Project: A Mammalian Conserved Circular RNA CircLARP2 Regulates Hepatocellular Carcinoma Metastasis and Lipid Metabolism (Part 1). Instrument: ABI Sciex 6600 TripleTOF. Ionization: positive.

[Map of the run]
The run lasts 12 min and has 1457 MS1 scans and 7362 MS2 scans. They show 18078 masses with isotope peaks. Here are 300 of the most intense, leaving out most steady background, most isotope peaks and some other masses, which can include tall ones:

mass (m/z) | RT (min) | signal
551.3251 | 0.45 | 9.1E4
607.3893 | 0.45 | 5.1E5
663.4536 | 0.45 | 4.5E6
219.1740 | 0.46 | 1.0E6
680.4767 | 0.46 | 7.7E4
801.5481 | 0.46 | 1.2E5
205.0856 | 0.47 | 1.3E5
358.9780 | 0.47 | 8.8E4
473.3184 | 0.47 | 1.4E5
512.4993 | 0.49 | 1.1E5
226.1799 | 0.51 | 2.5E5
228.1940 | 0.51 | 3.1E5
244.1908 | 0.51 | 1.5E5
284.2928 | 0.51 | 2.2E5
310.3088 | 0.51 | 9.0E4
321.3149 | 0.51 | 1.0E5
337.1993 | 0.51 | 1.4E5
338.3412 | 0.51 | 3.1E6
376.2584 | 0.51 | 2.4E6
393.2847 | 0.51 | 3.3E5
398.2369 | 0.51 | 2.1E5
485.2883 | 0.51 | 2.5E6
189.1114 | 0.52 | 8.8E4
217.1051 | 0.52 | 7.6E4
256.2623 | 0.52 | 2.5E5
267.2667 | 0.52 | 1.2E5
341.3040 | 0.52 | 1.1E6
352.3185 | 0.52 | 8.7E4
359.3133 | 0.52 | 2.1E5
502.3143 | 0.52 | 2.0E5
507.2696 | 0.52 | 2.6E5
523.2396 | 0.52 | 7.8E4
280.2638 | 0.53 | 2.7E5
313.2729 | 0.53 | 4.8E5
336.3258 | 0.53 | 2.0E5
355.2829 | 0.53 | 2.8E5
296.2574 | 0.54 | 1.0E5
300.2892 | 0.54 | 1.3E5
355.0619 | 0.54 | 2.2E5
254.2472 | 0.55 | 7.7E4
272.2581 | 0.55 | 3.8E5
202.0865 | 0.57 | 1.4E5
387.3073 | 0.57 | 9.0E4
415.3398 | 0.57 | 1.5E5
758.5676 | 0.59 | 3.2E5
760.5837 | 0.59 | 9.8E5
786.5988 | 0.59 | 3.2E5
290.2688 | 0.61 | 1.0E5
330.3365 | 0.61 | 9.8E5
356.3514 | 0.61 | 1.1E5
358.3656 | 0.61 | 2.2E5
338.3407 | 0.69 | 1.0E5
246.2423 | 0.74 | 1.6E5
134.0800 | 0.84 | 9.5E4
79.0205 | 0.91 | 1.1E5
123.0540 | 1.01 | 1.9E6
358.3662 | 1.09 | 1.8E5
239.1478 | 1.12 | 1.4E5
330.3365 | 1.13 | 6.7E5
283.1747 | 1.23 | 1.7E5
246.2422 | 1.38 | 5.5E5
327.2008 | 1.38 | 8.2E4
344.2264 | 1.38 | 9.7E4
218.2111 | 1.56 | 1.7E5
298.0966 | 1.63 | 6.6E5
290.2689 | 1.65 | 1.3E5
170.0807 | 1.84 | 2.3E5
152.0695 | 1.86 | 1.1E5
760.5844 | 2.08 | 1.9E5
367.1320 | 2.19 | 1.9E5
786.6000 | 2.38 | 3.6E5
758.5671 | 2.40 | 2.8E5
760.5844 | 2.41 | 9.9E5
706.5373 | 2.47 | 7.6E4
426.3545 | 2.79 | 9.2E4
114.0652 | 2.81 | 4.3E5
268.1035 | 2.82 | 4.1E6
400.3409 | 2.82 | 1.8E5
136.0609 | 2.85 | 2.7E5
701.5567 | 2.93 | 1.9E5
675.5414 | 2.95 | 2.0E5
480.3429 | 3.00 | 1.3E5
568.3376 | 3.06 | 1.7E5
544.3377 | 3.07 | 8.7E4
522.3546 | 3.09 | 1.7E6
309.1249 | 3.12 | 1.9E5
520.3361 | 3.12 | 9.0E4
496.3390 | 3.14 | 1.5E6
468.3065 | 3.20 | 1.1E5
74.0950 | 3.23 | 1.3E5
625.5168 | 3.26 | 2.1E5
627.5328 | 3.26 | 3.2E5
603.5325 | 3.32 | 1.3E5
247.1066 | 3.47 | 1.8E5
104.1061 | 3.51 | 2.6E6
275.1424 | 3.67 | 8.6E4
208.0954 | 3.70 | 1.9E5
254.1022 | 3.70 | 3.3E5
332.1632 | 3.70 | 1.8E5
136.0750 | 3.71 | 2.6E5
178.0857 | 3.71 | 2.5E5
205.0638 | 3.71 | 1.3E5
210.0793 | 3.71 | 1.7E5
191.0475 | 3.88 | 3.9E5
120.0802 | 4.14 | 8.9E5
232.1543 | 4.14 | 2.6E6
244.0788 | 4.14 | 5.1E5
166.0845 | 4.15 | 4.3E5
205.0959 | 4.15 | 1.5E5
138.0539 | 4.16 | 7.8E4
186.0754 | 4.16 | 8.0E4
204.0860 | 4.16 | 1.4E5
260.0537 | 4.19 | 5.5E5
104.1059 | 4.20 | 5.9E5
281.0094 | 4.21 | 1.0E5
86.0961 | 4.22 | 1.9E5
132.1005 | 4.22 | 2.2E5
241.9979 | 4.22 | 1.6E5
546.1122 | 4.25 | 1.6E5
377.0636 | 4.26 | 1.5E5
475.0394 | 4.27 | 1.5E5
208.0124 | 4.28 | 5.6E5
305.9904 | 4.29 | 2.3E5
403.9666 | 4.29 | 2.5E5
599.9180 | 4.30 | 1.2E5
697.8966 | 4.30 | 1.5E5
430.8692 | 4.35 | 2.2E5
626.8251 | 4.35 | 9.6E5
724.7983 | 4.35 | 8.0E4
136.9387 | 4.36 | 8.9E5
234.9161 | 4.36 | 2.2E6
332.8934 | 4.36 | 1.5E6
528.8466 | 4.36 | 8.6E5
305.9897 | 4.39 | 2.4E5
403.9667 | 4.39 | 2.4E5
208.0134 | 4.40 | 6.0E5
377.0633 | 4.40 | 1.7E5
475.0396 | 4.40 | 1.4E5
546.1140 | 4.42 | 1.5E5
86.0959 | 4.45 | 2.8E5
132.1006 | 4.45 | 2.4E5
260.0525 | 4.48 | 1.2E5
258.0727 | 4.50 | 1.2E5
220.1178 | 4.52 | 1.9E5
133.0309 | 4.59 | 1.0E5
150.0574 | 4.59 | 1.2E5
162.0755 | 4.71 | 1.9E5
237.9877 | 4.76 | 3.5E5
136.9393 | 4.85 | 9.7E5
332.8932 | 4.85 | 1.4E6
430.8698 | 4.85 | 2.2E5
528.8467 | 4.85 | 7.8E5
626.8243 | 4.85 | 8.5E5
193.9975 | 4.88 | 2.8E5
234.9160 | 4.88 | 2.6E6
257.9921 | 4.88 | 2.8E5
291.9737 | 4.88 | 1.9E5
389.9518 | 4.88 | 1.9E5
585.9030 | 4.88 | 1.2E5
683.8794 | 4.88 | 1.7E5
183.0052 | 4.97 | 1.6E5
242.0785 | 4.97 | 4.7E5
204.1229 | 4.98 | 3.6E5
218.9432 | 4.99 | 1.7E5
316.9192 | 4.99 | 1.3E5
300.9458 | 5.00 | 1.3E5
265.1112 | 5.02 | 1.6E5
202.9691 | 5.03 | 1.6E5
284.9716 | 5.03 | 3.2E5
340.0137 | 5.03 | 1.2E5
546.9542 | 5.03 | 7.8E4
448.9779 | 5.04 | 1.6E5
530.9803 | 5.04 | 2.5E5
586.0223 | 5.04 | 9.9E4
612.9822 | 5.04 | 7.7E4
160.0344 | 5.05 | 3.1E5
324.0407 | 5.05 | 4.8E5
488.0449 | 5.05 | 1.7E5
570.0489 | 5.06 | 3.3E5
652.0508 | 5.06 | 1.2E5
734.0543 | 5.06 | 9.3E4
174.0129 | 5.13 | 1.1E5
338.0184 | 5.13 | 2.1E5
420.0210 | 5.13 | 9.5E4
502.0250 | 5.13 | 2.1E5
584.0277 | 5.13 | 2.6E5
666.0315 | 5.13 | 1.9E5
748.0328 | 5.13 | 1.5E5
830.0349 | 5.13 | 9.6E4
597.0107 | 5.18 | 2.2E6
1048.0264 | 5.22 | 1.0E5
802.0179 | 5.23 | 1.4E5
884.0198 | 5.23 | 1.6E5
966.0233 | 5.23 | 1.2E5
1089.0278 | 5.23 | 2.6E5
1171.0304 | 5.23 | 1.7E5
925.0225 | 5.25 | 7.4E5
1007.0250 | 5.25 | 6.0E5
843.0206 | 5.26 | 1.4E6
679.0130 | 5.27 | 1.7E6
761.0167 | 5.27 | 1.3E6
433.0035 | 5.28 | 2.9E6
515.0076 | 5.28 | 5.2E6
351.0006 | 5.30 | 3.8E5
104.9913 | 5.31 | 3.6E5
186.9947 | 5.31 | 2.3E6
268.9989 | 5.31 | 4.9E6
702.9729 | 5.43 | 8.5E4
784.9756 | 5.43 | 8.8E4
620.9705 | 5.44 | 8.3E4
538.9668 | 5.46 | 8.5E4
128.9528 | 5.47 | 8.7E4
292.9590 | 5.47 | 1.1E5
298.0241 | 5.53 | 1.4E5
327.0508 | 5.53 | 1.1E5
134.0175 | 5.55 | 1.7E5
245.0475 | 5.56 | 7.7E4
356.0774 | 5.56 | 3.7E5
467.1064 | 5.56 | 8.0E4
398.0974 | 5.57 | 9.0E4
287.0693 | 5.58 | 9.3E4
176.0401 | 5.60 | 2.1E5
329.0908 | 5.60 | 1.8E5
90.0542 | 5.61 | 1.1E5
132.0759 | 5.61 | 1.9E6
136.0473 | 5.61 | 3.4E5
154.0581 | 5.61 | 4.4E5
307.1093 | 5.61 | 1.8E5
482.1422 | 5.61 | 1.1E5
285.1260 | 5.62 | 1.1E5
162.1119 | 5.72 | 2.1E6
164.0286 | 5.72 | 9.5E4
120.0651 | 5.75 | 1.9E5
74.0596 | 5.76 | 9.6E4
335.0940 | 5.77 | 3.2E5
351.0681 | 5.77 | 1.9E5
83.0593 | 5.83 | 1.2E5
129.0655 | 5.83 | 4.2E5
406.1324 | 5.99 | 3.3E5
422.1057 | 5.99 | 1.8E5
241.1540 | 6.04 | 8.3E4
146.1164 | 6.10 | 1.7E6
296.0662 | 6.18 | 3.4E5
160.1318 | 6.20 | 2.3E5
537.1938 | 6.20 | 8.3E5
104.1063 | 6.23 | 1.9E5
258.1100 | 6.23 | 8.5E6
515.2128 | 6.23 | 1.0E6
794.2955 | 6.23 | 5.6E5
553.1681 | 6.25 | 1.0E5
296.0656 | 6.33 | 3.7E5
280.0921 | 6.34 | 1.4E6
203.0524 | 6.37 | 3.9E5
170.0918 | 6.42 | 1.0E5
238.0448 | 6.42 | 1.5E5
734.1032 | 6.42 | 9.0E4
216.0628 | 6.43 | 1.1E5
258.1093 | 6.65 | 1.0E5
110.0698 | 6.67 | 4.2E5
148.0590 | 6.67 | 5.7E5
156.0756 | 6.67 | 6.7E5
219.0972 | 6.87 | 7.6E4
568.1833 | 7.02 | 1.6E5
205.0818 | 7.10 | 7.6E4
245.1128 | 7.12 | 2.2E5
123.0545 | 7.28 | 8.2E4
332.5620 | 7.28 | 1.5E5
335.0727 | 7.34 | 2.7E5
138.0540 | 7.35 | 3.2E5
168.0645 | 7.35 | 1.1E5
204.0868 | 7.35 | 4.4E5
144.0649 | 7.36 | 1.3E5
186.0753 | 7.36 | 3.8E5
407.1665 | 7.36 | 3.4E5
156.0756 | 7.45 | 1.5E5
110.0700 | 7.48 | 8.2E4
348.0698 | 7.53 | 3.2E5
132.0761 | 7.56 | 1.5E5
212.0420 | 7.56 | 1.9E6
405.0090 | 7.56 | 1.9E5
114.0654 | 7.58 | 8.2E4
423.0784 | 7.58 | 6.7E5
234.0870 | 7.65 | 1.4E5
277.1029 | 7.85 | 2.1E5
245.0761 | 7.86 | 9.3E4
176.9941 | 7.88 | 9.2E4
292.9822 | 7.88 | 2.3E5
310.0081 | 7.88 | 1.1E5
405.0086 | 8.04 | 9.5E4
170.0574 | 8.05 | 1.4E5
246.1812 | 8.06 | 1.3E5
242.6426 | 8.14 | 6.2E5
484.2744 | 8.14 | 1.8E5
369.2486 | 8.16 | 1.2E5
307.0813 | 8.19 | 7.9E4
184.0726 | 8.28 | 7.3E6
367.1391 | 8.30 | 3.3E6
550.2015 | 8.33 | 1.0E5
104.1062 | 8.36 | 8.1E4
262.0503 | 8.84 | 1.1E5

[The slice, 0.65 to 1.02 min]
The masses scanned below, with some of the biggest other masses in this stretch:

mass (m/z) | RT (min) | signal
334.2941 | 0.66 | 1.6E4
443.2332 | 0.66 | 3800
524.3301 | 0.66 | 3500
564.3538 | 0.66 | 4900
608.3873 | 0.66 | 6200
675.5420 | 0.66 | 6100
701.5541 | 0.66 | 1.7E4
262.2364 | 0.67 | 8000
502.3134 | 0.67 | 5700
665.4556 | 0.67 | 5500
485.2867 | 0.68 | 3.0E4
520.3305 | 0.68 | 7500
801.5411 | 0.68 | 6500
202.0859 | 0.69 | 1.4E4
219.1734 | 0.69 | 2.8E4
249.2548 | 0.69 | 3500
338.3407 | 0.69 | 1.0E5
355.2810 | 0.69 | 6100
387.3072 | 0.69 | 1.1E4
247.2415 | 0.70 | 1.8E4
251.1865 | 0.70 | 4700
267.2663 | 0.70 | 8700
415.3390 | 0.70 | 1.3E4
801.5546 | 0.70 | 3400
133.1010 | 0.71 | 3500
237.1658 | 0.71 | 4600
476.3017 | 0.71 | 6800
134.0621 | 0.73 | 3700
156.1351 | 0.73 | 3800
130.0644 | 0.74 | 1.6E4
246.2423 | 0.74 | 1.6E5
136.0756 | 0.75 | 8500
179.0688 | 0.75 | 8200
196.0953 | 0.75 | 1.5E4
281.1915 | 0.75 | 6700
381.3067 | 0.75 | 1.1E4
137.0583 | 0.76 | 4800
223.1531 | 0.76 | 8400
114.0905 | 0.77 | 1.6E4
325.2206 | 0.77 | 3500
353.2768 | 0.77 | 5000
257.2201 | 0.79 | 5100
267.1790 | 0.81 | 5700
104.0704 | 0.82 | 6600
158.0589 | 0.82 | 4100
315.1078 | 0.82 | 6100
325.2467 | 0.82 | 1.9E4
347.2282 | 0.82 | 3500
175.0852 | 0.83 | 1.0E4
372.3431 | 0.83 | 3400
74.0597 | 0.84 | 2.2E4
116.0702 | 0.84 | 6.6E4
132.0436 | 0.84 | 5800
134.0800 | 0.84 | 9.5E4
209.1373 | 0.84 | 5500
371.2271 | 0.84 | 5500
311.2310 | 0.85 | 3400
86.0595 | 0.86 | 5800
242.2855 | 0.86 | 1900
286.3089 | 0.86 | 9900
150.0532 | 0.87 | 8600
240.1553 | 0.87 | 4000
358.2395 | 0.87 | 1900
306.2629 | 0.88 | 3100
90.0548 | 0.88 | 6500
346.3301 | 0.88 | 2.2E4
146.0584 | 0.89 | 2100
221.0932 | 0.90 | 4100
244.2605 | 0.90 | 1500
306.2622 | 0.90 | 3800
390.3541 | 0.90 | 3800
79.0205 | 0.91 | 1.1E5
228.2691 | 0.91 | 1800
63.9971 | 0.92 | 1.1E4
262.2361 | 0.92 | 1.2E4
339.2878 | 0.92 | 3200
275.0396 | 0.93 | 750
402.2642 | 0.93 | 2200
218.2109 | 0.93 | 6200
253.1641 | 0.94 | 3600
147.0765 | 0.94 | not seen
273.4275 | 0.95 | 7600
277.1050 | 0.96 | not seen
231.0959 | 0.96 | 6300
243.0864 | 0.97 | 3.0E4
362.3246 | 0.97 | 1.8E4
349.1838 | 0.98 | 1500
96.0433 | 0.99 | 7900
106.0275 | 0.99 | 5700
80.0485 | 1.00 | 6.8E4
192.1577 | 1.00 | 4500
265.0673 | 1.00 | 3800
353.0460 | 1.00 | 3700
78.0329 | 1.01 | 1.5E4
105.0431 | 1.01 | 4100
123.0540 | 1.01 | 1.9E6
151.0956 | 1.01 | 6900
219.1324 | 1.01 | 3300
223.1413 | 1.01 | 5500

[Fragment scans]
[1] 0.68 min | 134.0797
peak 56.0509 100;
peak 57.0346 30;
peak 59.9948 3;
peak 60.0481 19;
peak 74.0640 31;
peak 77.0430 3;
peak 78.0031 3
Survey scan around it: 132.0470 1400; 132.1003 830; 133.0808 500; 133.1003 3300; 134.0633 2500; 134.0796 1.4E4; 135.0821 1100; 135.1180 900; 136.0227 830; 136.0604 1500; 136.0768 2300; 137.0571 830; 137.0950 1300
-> Ion formula probably C5H12NO3+. This ion alone may not settle the call. Estimated probability 0.66.
Fragment ions: m/z 56.0509 C3H6N+ (C2H6O3 lost); m/z 57.0346 C3H5O+ (C2H7NO2 lost)

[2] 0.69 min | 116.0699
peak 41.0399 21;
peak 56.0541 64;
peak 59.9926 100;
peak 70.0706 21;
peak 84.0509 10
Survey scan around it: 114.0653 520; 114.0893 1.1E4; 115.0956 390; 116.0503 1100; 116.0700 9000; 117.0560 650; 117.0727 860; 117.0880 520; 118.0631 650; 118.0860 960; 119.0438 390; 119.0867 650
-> Ion formula probably C5H10NO2+. May be an in-source fragment. Much of the strong signal is not assigned to this ion.

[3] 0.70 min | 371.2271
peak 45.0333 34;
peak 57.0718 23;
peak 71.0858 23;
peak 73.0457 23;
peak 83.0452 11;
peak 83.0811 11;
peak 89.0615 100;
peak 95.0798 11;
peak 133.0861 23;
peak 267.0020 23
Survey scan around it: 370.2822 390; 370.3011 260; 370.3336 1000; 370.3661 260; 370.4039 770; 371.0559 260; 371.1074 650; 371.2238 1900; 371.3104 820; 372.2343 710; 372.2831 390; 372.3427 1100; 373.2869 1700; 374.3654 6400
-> Ion formula probably C16H35O9+. This ion alone may not settle the call. Much of the strong signal is not assigned to this ion.

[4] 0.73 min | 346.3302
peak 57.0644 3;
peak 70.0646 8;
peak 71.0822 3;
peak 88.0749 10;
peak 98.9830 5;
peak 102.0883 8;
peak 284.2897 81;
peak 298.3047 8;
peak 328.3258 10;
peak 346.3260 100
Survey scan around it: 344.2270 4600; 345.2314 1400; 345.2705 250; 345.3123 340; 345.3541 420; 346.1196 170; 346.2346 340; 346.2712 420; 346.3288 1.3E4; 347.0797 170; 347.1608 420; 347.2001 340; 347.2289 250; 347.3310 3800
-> Low-mass fragments fit 88.0749 C4H10NO+, 70.0646 C4H8N+.

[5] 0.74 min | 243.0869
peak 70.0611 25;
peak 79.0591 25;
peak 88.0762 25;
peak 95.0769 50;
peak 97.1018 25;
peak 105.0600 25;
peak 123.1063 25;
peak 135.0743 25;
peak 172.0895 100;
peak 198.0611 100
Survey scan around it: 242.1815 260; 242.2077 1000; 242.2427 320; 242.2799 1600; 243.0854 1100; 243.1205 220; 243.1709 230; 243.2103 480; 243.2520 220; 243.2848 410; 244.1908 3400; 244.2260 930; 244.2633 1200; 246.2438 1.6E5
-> Low-mass fragments fit 97.1018 C7H13+, 88.0762 C4H10NO+. The spectrum may be mixed.

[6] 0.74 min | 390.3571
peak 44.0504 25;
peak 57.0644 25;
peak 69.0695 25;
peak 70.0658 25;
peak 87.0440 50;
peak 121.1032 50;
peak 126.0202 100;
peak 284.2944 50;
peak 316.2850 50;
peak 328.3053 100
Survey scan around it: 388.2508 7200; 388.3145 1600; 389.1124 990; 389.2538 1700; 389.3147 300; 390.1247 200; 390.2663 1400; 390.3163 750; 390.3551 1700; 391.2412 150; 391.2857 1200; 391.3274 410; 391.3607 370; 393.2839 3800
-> Ion formula probably C22H48NO4+. This ion alone may not settle the call. The spectrum may be mixed.

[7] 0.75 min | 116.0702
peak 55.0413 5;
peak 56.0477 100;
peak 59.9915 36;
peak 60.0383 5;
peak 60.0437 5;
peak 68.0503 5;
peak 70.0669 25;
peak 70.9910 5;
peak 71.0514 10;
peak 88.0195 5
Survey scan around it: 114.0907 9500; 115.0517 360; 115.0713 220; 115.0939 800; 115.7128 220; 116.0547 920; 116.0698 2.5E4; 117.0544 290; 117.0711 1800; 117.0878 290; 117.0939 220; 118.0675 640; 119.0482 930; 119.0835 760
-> Composition C5H10NO2+; not identified further. A better scan would help confirm this. Much of the strong signal is not assigned to this ion.

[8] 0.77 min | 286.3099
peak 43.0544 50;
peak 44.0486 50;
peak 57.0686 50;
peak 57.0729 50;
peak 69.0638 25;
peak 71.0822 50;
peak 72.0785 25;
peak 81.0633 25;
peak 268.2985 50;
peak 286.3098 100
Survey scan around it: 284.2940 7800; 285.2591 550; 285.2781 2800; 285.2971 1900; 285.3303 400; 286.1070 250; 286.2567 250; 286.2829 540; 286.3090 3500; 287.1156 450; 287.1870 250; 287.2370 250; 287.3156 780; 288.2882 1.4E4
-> Ion formula probably C18H40NO+.

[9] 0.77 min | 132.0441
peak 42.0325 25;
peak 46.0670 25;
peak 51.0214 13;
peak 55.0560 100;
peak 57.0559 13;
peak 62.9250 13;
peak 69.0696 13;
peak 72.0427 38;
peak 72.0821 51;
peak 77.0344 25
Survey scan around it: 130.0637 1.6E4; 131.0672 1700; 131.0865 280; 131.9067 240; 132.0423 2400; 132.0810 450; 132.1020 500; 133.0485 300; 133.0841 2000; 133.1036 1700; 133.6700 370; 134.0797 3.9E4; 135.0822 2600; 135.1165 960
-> Composition C8H6NO+; not identified further. This ion alone may not settle the call. Much of the strong signal is not assigned to this ion.

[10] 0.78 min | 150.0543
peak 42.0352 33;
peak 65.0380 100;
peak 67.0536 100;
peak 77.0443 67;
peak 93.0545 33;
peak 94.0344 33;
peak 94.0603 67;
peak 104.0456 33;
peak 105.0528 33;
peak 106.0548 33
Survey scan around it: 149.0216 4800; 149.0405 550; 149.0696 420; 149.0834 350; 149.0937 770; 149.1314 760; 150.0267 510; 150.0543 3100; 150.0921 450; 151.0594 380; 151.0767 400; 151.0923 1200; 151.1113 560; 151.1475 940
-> Composition C8H8NO2+; not identified further.

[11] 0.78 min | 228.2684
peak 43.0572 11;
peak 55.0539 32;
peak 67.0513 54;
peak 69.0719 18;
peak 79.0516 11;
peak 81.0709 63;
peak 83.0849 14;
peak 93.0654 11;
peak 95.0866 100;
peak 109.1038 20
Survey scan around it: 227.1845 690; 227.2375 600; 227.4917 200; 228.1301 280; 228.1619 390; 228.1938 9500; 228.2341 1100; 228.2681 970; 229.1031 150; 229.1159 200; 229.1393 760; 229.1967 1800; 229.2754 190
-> Ion formula probably C15H34N+. This spectrum alone may not be enough to confirm it. The spectrum may be mixed.

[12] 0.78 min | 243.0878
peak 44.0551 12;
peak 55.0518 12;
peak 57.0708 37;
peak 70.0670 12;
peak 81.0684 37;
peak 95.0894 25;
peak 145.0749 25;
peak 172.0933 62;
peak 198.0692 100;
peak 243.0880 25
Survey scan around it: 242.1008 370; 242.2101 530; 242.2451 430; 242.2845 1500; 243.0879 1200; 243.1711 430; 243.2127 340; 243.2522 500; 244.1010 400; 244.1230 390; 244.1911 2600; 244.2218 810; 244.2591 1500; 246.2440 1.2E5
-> Ion formula probably C12H11N4O2+. Much of the strong signal is not assigned to this ion. The spectrum may be mixed.

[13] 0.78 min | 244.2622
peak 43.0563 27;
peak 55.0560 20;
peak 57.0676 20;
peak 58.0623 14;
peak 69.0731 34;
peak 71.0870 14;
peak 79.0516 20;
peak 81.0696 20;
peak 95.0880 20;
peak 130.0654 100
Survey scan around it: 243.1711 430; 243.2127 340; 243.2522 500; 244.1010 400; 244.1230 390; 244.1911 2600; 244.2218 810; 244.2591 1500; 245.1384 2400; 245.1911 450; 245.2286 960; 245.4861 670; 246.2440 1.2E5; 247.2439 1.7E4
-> No confident match or formula.

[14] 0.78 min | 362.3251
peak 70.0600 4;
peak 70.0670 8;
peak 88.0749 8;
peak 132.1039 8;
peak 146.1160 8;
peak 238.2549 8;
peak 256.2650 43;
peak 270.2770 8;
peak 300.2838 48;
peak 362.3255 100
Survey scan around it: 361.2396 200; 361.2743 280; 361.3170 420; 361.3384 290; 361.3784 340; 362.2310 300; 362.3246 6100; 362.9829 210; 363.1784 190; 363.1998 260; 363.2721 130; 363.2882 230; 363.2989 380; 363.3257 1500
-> Low-mass fragments fit 88.0749 C4H10NO+.

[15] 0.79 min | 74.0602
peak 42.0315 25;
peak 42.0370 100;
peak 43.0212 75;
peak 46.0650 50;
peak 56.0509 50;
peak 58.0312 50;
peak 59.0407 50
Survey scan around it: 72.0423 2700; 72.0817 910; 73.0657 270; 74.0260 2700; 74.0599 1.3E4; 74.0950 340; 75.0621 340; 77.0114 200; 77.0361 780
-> Ion formula probably C3H8NO+. Much of the strong signal is not assigned to this ion.

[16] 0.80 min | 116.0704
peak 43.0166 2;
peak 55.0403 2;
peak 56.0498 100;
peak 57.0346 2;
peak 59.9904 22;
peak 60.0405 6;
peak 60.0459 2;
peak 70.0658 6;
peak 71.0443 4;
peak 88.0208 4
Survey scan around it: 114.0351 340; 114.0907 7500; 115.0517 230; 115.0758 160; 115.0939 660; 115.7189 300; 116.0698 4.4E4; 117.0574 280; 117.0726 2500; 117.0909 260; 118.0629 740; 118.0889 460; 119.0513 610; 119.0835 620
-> Composition C5H10NO2+; not identified further. May be an in-source fragment. Estimated probability 0.99.
Fragment ions: m/z 56.0498 C3H6N+ (C2H4O2 lost); m/z 70.0658 C4H8N+ (CH2O2 lost)

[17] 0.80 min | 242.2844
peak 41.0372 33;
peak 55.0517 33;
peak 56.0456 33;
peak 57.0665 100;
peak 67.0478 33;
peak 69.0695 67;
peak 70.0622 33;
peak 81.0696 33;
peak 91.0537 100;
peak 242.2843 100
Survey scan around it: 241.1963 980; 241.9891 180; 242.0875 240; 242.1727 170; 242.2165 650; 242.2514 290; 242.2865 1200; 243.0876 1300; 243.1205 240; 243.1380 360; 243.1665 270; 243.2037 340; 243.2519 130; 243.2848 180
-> Ion formula probably C16H36N+. Much of the strong signal is not assigned to this ion. The spectrum may be mixed.

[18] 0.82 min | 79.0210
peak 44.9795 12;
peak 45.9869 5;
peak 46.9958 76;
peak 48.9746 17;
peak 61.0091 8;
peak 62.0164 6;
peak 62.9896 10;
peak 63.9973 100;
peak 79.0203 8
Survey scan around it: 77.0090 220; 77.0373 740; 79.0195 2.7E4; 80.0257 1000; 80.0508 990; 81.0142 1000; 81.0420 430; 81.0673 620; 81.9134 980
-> Composition C2H7OS+; not identified further. Estimated probability 0.93. Likely class: Sulfoxides.
Fragment ions: m/z 44.9795 CHS+; m/z 46.9958 CH3S+ (CH4O lost); m/z 48.9746 HOS+ (C2H6 lost); m/z 61.0091 C2H5S+ (H2O lost); m/z 62.9896 CH3OS+ (CH4 lost); m/z 79.0203 C2H7OS+ precursor

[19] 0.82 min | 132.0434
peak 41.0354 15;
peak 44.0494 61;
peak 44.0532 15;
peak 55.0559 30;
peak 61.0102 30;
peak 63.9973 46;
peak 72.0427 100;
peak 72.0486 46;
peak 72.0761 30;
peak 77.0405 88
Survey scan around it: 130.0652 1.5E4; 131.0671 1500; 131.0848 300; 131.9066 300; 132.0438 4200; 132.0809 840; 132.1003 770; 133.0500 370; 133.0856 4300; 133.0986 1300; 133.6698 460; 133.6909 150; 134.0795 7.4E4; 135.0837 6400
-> Ion formula probably C8H6NO+. This ion alone may not settle the call. Much of the strong signal is not assigned to this ion.

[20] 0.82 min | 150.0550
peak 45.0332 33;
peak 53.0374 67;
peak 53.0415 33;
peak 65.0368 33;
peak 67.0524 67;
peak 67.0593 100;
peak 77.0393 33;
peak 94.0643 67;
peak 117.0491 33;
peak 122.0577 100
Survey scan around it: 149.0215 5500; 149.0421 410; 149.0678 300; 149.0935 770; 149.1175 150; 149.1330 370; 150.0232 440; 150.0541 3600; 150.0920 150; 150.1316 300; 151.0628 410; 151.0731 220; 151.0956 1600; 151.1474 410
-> Composition C8H8NO2+; not identified further.

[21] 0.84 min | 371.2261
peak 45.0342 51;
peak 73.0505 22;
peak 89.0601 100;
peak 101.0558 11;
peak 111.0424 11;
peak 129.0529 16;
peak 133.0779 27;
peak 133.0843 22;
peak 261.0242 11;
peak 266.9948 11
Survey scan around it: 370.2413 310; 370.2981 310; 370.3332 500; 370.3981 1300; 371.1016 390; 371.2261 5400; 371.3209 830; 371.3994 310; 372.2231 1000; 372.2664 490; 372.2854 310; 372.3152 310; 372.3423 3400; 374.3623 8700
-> Tentatively Octaethylene glycol, OCCOCCOCCOCCOCCOCCOCCOCCO (C16H34O9, [M+H]+). Estimated probability 0.60.
Ranked candidates for C16H34O9 [M+H]+: Octaethylene glycol, OCCOCCOCCOCCOCCOCCOCCOCCO 60%; not listed 40%
Fragment ions: m/z 45.0342 C2H5O+; m/z 89.0601 C4H9O2+; m/z 111.0424 C6H7O2+; m/z 133.0843 C6H13O3+

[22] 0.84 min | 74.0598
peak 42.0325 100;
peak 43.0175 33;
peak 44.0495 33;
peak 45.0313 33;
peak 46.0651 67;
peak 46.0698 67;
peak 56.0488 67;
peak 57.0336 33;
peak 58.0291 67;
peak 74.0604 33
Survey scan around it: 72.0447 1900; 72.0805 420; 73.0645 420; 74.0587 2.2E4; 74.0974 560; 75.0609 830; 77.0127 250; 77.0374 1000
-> Ion C3H8NO+, likely [M+H]+ of C3H7NO; structure open. Estimated probability 0.98.
Ranked candidates for C3H7NO [M+H]+: Dimethylformamide, CN(C)C=O 37%; N-Methylacetamide, CNC(C)=O 5%; Propanamide, CCC(N)=O 4%; not listed 54%
Fragment ions: m/z 42.0325 C2H4N+ (CH4O lost); m/z 43.0175 C2H3O+ (CH5N lost); m/z 44.0495 C2H6N+ (CH2O lost); m/z 46.0651 C2H8N+ (CO lost); m/z 56.0488 C3H6N+ (H2O lost); m/z 57.0336 C3H5O+ (NH3 lost); m/z 58.0291 C2H4NO+ (CH4 lost); m/z 74.0604 C3H8NO+ precursor

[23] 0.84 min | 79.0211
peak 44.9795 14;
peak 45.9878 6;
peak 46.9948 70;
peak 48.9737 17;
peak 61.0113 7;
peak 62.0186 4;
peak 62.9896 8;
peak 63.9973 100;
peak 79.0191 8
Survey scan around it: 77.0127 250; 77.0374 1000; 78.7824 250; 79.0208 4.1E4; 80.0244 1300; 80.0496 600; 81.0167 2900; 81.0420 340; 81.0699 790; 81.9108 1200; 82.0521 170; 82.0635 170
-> Composition C2H7OS+; not identified further. Estimated probability 0.93. Likely class: Sulfoxides.
Fragment ions: m/z 44.9795 CHS+; m/z 46.9948 CH3S+ (CH4O lost); m/z 48.9737 HOS+ (C2H6 lost); m/z 61.0113 C2H5S+ (H2O lost); m/z 62.9896 CH3OS+ (CH4 lost)

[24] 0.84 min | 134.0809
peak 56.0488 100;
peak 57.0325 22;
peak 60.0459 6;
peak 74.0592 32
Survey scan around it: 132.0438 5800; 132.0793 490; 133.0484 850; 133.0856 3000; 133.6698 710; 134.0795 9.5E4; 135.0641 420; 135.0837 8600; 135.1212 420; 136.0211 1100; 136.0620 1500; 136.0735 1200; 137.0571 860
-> Ion C5H12NO3+, likely [M+H]+ of C5H11NO3; structure open. Estimated probability 0.99. Likely class: Carboxylic acids and derivatives.
Ranked candidates for C5H11NO3 [M+H]+: methyl (2S,3S)-2-amino-3-hydroxybutanoate, COC(=O)C(N)C(C)O 19%; N-(1,1-dihydroxypropan-2-yl)acetamide, CC(=O)NC(C)C(O)O 15%; not listed 66%
Fragment ions: m/z 56.0488 C3H6N+ (C2H6O3 lost); m/z 57.0325 C3H5O+ (C2H7NO2 lost); m/z 60.0459 C2H6NO+ (C3H6O2 lost); m/z 74.0592 C3H8NO+ (C2H4O2 lost)

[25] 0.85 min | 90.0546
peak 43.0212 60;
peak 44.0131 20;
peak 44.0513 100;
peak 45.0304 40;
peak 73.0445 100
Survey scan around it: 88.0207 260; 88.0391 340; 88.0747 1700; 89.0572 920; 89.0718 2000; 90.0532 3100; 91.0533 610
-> Ion C3H8NO2+, likely [M+H]+ of C3H7NO2; structure open. Much of the strong signal is not assigned to this ion.

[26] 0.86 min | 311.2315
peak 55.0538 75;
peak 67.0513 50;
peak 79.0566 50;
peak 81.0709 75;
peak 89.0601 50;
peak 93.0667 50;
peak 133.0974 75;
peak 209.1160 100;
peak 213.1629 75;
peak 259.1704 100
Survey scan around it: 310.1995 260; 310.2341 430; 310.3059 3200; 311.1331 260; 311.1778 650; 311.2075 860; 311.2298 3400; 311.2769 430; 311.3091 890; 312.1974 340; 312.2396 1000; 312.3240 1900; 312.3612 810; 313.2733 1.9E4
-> Low-mass fragments fit 89.0601 C4H9O2+, 81.0709 C6H9+, 55.0538 C4H7+. Commonly read as 89.0601 (polyethylene glycol unit), though other structures fit. Tentative formulas, best first: C17H31N2O3+ 0.31.

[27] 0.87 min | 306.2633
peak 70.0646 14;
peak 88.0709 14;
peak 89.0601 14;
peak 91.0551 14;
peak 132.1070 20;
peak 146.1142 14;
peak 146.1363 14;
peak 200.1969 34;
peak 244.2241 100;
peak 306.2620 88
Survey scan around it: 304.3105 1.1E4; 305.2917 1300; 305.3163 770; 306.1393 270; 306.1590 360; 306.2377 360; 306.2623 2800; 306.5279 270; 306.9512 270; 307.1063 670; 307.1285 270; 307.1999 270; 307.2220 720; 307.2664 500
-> Low-mass fragments fit 91.0551 C7H7+, 89.0601 C4H9O2+, 70.0646 C4H8N+.

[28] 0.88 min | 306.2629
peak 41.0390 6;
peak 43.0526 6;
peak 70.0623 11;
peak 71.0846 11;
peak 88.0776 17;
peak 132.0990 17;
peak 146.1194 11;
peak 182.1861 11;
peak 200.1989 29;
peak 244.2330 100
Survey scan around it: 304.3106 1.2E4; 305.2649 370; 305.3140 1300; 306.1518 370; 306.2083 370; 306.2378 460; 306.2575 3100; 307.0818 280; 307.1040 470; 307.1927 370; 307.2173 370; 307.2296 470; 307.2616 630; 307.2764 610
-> Low-mass fragments fit 71.0846 C5H11+, 43.0526 C3H7+, 41.0390 C3H5+.

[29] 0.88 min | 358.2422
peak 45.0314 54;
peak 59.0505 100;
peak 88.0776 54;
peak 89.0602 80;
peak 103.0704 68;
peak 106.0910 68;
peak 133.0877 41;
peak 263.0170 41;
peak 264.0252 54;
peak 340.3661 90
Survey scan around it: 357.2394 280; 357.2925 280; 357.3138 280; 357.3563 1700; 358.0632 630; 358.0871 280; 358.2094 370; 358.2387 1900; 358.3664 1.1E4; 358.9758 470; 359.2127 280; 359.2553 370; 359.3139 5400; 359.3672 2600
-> Low-mass fragments fit 89.0602 C4H9O2+, 59.0505 C3H7O+. Commonly read as 89.0602 (polyethylene glycol unit), though other structures fit. The spectrum may be mixed.

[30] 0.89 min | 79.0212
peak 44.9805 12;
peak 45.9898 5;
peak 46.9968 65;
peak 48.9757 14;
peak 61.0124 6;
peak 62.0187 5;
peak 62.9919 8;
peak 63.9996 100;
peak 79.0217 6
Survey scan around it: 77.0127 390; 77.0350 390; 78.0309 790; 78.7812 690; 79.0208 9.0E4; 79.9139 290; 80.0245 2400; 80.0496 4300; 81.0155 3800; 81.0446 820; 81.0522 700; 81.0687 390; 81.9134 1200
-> Ion formula probably C2H7OS+. This spectrum alone may not be enough to confirm it. Much of the strong signal is not assigned to this ion.

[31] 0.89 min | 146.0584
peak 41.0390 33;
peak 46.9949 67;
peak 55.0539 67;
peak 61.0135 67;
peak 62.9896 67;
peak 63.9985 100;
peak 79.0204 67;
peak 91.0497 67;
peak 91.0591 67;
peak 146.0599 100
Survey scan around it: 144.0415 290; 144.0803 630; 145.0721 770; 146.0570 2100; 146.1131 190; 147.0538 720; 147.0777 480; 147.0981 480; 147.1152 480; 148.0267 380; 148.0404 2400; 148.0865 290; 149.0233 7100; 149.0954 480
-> Ion formula probably C9H8NO+. A better scan would help confirm this. Much of the strong signal is not assigned to this ion.

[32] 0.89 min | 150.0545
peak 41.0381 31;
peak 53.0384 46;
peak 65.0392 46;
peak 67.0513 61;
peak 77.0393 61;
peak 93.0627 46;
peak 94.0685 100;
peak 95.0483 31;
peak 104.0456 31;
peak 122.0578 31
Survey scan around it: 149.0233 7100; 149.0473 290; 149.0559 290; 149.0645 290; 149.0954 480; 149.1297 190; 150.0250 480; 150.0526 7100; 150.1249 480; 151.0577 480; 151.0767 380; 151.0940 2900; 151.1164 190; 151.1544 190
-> Composition C8H8NO2+; not identified further. A better scan would help confirm this. Much of the strong signal is not assigned to this ion.

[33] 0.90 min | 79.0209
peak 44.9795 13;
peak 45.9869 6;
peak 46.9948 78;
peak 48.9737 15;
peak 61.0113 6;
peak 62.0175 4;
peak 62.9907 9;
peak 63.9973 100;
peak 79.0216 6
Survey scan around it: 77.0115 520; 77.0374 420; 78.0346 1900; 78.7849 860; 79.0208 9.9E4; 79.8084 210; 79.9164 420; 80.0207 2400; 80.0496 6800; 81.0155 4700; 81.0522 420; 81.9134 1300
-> Composition C2H7OS+; not identified further. Estimated probability 0.93. Likely class: Sulfoxides.
Fragment ions: m/z 44.9795 CHS+; m/z 46.9948 CH3S+ (CH4O lost); m/z 48.9737 HOS+ (C2H6 lost); m/z 61.0113 C2H5S+ (H2O lost); m/z 62.9907 CH3OS+ (CH4 lost); m/z 79.0216 C2H7OS+ precursor

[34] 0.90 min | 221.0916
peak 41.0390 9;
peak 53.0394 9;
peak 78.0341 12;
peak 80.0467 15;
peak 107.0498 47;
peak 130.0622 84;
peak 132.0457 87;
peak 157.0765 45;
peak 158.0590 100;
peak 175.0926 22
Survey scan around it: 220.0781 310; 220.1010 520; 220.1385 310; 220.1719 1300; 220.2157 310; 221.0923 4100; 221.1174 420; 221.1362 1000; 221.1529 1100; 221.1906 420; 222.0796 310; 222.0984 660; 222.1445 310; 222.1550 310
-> Ion C11H13N2O3+, likely [M+H]+ of C11H12N2O3; structure open. A better scan would help confirm this. Estimated probability 0.92.
Ranked candidates for C11H12N2O3 [M+H]+: Oxindolylalanine, NC(CC1C(=O)Nc2ccccc21)C(=O)O 42%; O=C(O)C1CC2c3ccccc3NOC2N1 7%; O=C(O)C1CC2(O)c3ccccc3NC2N1 3%; O=C(O)C1NC2Nc3ccccc3C2C1O 3%; not listed 45%
Fragment ions: m/z 41.0390 C3H5+ (C8H8N2O3 lost); m/z 53.0394 C4H5+ (C7H8N2O3 lost); m/z 78.0341 C5H4N+ (C6H9NO3 lost); m/z 107.0498 C7H7O+ (C4H6N2O2 lost); m/z 132.0457 C8H6NO+ (C3H7NO2 lost); m/z 157.0765 C10H9N2+ (CH2O2 + H2O lost); m/z 158.0590 C10H8NO+ (CH5NO2 lost)

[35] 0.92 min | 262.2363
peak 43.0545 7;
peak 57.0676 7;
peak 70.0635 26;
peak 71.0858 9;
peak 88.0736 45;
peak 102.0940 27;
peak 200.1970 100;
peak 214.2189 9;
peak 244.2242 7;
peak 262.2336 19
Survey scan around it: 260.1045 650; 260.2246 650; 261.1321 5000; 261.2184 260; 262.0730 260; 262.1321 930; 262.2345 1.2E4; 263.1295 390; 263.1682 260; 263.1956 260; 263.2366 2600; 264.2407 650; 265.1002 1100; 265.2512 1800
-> Composition C14H32NO3+; not identified further. A better scan would help confirm this. Much of the strong signal is not assigned to this ion.

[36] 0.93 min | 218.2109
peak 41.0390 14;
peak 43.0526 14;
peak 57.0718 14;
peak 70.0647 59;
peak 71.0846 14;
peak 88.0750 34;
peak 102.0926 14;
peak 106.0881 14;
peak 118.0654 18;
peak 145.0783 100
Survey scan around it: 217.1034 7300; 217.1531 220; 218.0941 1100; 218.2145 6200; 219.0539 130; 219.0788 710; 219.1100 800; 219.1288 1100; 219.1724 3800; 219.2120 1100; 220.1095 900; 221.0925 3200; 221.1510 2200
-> Ion C12H28NO2+, likely [M+H]+ of C12H27NO2; structure open.

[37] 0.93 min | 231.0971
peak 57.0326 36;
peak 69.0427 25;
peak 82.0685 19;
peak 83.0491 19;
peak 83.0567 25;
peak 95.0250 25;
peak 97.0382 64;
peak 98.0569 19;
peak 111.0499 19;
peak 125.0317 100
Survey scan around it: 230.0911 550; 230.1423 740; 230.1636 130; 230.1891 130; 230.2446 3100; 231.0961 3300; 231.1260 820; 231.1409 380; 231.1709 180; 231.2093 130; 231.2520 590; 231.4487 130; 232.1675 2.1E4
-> Ion formula probably C9H15N2O5+. This spectrum alone may not be enough to confirm it. Estimated probability 0.69.
Fragment ions: m/z 57.0326 C3H5O+ (C6H10N2O4 lost); m/z 83.0491 C5H7O+ (C4H8N2O4 lost); m/z 95.0250 C4H3N2O+ (C5H12O4 lost); m/z 97.0382 C4H5N2O+ (C5H10O4 lost)

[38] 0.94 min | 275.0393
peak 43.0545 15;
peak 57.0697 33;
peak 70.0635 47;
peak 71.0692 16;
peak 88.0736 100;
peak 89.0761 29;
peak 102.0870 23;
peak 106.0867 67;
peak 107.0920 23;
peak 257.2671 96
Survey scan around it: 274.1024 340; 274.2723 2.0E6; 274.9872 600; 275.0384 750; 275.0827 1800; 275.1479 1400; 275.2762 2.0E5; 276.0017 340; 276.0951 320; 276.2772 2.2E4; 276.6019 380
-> Low-mass fragments fit 70.0635 C4H8N+, 57.0697 C4H9+, 43.0545 C3H7+. Commonly read as 70.0635 (proline immonium), though other structures fit. The spectrum may be mixed.

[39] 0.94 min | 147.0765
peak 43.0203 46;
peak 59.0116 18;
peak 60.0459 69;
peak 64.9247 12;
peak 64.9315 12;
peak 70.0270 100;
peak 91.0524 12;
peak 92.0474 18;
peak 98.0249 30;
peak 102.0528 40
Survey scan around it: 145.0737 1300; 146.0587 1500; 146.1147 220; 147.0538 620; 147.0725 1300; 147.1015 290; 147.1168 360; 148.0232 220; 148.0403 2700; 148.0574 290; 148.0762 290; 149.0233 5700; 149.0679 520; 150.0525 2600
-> Ion C5H11N2O3+, likely [M+H]+ of C5H10N2O3; structure open. Much of the strong signal is not assigned to this ion.

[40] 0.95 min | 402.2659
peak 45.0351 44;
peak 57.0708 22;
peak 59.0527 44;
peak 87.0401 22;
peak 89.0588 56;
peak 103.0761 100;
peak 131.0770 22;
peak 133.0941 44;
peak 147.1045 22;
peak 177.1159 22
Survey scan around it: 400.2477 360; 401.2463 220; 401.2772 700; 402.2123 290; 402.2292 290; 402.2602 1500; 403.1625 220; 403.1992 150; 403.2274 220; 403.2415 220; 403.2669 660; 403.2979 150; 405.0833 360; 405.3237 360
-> Ion formula probably C17H40NO9+. A better scan would help confirm this.

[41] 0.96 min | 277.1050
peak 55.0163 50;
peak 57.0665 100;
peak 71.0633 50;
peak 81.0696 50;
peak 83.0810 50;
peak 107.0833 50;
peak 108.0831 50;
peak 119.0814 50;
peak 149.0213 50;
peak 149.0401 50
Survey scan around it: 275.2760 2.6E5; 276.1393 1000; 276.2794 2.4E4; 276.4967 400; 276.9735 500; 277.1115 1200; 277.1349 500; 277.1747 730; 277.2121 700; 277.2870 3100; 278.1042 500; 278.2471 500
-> Ion formula probably C10H22KO6+. This ion alone may not settle the call.

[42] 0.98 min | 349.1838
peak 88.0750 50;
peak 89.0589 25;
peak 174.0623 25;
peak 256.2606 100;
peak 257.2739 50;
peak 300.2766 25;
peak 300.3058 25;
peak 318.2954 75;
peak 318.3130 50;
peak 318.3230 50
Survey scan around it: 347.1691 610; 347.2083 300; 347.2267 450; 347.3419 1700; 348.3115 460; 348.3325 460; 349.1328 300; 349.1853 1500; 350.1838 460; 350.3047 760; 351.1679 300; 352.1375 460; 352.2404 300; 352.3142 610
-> Low-mass fragments fit 89.0589 C4H9O2+, 88.0750 C4H10NO+. Commonly read as 89.0589 (polyethylene glycol unit), though other structures fit.

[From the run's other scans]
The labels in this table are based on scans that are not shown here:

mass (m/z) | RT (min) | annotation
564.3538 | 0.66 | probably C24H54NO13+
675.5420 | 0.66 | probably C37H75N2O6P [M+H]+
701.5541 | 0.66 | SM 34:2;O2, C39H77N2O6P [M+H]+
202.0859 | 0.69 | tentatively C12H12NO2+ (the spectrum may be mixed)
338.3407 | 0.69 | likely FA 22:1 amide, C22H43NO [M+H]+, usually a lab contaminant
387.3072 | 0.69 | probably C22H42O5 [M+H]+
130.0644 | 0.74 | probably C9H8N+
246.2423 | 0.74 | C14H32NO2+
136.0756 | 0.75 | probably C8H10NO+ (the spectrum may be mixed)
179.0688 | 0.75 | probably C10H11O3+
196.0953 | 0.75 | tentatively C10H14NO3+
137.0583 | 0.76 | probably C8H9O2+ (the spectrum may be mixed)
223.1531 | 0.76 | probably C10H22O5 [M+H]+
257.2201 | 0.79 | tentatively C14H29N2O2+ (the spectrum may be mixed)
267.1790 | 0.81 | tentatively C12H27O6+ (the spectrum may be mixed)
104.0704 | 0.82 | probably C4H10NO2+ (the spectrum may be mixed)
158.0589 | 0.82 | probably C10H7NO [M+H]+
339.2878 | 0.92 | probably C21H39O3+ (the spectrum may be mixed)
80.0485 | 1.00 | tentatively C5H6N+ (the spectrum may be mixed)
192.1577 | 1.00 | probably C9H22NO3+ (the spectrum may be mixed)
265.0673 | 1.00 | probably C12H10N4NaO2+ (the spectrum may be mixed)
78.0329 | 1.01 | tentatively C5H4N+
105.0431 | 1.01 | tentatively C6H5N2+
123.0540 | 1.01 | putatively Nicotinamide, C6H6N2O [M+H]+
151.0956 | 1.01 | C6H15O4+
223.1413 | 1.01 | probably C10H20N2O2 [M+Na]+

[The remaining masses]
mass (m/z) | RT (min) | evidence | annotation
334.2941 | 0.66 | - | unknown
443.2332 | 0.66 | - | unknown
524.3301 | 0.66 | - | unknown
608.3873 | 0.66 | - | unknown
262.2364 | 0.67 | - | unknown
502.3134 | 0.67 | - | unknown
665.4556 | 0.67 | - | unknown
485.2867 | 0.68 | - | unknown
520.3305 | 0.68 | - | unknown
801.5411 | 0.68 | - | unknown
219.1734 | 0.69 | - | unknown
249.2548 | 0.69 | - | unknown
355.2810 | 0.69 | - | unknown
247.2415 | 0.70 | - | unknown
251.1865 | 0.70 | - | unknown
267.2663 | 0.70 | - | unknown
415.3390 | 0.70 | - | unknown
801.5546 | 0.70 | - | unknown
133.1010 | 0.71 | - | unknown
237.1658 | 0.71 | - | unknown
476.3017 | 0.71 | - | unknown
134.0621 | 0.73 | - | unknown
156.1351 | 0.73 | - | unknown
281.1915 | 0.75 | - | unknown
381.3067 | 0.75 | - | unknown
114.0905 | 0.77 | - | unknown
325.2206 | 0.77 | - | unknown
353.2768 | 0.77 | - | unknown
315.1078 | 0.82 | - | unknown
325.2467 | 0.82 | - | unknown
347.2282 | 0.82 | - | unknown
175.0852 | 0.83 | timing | probably [M+NH4]+ of the molecule that gives 158.0589 (C10H7NO)
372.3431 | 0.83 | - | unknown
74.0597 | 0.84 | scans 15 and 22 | probably C3H7NO [M+H]+
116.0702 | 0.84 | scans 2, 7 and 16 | tentatively C5H10NO2+ (the spectrum may be mixed)
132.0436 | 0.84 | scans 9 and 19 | probably C8H6NO+ (the spectrum may be mixed)
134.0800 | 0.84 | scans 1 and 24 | probably C5H11NO3 [M+H]+
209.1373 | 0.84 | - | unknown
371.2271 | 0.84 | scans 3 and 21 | tentatively Octaethylene glycol, C16H34O9 [M+H]+, usually a lab contaminant
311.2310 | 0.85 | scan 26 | unknown
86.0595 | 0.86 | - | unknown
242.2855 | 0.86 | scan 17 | tentatively C16H36N+ (the spectrum may be mixed)
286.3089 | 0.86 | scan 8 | tentatively C18H40NO+
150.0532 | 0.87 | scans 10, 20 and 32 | probably C8H8NO2+
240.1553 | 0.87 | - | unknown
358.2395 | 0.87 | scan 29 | unknown
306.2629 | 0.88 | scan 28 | unknown
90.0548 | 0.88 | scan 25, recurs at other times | probably C3H7NO2 [M+H]+ (the spectrum may be mixed) (perhaps background, or a peak's tail)
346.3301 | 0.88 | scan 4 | unknown
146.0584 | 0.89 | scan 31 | tentatively C9H8NO+ (the spectrum may be mixed)
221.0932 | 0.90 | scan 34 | probably C11H12N2O3 [M+H]+
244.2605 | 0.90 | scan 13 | unknown
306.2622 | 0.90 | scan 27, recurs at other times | unknown (perhaps background, or a peak's tail)
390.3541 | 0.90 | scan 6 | tentatively C22H48NO4+ (the spectrum may be mixed)
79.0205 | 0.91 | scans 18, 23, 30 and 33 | C2H7OS+
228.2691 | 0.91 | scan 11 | tentatively C15H34N+ (the spectrum may be mixed)
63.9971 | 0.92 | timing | probably an in-source fragment of the molecule that gives 79.0205 (C2H7OS+)
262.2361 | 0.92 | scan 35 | probably C14H32NO3+ (the spectrum may be mixed)
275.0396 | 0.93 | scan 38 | unknown
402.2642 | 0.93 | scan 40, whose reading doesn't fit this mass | unknown
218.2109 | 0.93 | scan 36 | probably C12H27NO2 [M+H]+
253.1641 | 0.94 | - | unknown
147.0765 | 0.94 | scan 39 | probably C5H10N2O3 [M+H]+ (the spectrum may be mixed) (not in the survey scan, so doubtful)
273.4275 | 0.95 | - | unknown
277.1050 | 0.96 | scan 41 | tentatively C10H22KO6+ (not in the survey scan, so doubtful)
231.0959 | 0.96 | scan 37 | tentatively C9H15N2O5+
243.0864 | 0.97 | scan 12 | tentatively C12H11N4O2+ (the spectrum may be mixed)
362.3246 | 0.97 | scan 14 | unknown
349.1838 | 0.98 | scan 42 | unknown
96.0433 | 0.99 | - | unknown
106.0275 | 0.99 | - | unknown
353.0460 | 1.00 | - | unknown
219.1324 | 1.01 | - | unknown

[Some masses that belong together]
- At 0.82 min, 2 masses probably come from one molecule, C10H7NO: 158.0589 [M+H]+ and 175.0852 [M+NH4]+.